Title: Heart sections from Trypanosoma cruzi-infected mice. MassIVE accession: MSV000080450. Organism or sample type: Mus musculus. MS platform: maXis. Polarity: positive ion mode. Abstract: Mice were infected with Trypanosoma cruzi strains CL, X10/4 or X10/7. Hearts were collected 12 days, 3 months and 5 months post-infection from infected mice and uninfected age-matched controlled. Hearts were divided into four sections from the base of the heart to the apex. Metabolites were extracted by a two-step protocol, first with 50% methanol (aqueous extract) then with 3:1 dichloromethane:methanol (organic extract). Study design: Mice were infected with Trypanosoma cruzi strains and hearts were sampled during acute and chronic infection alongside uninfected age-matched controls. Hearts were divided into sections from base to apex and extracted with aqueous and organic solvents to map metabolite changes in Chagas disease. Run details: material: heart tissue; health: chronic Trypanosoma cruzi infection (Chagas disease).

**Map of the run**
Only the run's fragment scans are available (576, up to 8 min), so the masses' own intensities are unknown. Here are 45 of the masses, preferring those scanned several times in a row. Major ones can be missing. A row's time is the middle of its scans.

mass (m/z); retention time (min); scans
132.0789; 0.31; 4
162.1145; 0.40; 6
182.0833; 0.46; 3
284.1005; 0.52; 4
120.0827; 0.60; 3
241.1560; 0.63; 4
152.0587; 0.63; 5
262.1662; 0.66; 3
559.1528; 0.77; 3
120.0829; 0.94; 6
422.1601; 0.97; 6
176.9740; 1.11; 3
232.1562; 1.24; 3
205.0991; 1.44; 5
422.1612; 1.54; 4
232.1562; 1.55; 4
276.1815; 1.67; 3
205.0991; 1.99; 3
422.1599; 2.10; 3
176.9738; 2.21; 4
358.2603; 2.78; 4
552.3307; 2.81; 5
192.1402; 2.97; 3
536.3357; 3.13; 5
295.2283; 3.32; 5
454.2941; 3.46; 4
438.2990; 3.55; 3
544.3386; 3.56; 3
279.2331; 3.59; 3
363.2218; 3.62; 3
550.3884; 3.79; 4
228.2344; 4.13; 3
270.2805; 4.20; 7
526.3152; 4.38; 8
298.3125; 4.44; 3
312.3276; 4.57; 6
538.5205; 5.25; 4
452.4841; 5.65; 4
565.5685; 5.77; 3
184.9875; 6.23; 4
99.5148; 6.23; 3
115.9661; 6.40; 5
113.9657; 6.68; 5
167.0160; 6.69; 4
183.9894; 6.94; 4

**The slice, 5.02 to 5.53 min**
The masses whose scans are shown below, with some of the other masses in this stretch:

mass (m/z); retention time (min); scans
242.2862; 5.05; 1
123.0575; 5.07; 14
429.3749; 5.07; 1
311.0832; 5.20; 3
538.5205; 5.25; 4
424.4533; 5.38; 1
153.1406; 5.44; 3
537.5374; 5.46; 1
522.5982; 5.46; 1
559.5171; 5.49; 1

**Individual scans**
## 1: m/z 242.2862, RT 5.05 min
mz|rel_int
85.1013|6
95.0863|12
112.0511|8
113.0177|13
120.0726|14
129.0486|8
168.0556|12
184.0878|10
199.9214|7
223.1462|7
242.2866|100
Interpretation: Best ion formula, uncertain: C16H36N+. This scan alone may not settle the call.

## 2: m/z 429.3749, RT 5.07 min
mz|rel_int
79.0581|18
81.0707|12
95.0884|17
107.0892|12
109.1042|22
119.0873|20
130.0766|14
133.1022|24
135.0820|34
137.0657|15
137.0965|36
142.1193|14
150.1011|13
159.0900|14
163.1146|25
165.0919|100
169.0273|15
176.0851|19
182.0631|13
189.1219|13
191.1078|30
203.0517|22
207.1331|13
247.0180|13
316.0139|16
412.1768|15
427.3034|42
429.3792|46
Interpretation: Best ion formula, uncertain: C29H49O2+. This scan alone may not settle the call.

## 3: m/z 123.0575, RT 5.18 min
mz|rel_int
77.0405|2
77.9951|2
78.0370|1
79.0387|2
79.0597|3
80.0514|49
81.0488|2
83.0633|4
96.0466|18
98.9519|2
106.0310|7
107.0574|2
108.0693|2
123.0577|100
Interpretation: Precursor loses NH3 to 106.0310, HCN to 96.0466, HNCO to 80.0514.

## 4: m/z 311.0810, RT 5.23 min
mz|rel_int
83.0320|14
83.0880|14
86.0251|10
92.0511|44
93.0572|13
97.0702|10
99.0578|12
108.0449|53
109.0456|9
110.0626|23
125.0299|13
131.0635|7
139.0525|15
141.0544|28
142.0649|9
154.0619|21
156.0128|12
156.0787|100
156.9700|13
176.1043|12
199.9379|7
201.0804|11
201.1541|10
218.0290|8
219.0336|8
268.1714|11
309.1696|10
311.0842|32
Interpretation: [M+H]+ of C12H14N4O4S; best candidate, uncertain: Sulfadimethoxine, COc1cc(NS(=O)(=O)c2ccc(N)cc2)nc(OC)n1. Likely class: Benzene and substituted derivatives.
Chance of each structure for C12H14N4O4S [M+H]+: 0.58 Sulfadimethoxine, COc1cc(NS(=O)(=O)c2ccc(N)cc2)nc(OC)n1; 0.17 sulphamoprine, COc1cc(OC)nc(NS(=O)(=O)c2ccc(N)cc2)n1; 0.11 Sulfadoxine, COc1ncnc(NS(=O)(=O)c2ccc(N)cc2)c1OC; 0.14 not listed
Fragment ions: 86.0251 = C3H4NO2+; 92.0511 = C6H6N+; 108.0449 = C6H6NO+; 131.0635 = C5H11N2S+; 141.0544 = C7H9O3+; 142.0649 = C10H8N+; 154.0619 = C6H8N3O2+; 156.0128 = C6H6NO2S+; 156.9700 = C4HN2O3S+; 218.0290 = C11H8NO2S+ (CH7N3O2 lost); 219.0336 = C9H7N4OS+ (C3H8O3 lost); 311.0842 = precursor

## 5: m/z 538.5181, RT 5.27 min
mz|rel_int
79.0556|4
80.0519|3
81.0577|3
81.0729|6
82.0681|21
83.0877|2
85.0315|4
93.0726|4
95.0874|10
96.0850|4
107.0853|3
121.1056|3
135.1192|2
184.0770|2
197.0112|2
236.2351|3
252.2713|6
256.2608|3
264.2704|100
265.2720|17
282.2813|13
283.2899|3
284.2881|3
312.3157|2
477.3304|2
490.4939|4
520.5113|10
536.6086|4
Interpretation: ceramide; Cer 18:1;O2/16:0; C34H67NO3; [M+H]+.
Fragment ions: 79.0556 = C6H7+; 252.2713 = C17H34N+; 264.2704 = C18H34N+; 282.2813 = C18H36NO+; 520.5113 = C34H66NO2+ (H2O lost)

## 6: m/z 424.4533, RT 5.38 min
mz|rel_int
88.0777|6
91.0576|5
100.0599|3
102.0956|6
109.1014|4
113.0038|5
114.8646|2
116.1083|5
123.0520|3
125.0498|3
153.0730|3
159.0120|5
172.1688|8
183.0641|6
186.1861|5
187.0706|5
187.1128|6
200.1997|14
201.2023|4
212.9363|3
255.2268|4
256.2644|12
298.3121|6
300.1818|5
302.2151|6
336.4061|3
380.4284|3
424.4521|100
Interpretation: Best ion formula, uncertain: C28H58NO+.

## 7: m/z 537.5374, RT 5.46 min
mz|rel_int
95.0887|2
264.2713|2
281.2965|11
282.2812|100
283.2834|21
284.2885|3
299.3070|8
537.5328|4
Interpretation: [M+H]+ of C34H68N2O2; a weak lead is N-[2-(hexadecanoylamino)ethyl]hexadecanamide, CCCCCCCCCCCCCCCC(=O)NCCNC(=O)CCCCCCCCCCCCCCC or something close to it. Likely class: Fatty Acyls.
Fragment ions: 281.2965 = C18H37N2+; 282.2812 = C18H36NO+; 299.3070 = C18H39N2O+; 537.5328 = precursor

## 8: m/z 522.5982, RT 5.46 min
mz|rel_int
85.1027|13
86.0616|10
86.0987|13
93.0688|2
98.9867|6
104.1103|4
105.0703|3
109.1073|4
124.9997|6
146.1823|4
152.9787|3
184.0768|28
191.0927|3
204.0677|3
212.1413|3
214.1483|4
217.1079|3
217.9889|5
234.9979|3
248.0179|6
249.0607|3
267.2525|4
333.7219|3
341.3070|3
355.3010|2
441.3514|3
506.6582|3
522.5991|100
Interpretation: By mass alone: 105.0703 C8H9+, 86.0616 C4H8NO+, 85.1027 C6H13+.

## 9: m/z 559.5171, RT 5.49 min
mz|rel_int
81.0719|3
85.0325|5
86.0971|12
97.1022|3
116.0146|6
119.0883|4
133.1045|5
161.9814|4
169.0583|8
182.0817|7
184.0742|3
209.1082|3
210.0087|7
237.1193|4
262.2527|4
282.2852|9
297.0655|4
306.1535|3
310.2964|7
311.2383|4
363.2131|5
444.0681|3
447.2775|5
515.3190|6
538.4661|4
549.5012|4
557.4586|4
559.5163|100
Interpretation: Comes out with scan 7, and the two masses fit one molecule, C34H68N2O2, as [M+H]+ there and [M+Na]+ here. So this ion is probably C34H68N2NaO2+.

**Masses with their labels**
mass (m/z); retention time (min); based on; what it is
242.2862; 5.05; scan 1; tentatively C16H36N+
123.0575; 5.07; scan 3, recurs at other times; unknown (perhaps background, or a peak's tail)
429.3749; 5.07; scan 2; tentatively C29H49O2+
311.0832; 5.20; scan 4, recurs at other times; tentatively Sulfadimethoxine, C12H14N4O4S [M+H]+, often an added standard (perhaps background, or a peak's tail)
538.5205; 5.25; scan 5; Cer 18:1;O2/16:0, C34H67NO3 [M+H]+
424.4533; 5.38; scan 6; tentatively C28H58NO+
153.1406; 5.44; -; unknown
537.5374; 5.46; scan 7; tentatively N-[2-(hexadecanoylamino)ethyl]hexadecanamide or an isomer, C34H68N2O2 [M+H]+, usually a lab contaminant
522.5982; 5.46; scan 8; unknown
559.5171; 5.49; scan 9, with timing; probably [M+Na]+ of the molecule that gives 537.5374 (tentatively N-[2-(hexadecanoylamino)ethyl]hexadecanamide or an isomer), usually a lab contaminant

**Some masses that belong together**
- At 5.46 min, 2 masses probably come from one molecule, tentatively N-[2-(hexadecanoylamino)ethyl]hexadecanamide or an isomer (C34H68N2O2), usually a lab contaminant: 537.5374 [M+H]+ and 559.5171 [M+Na]+.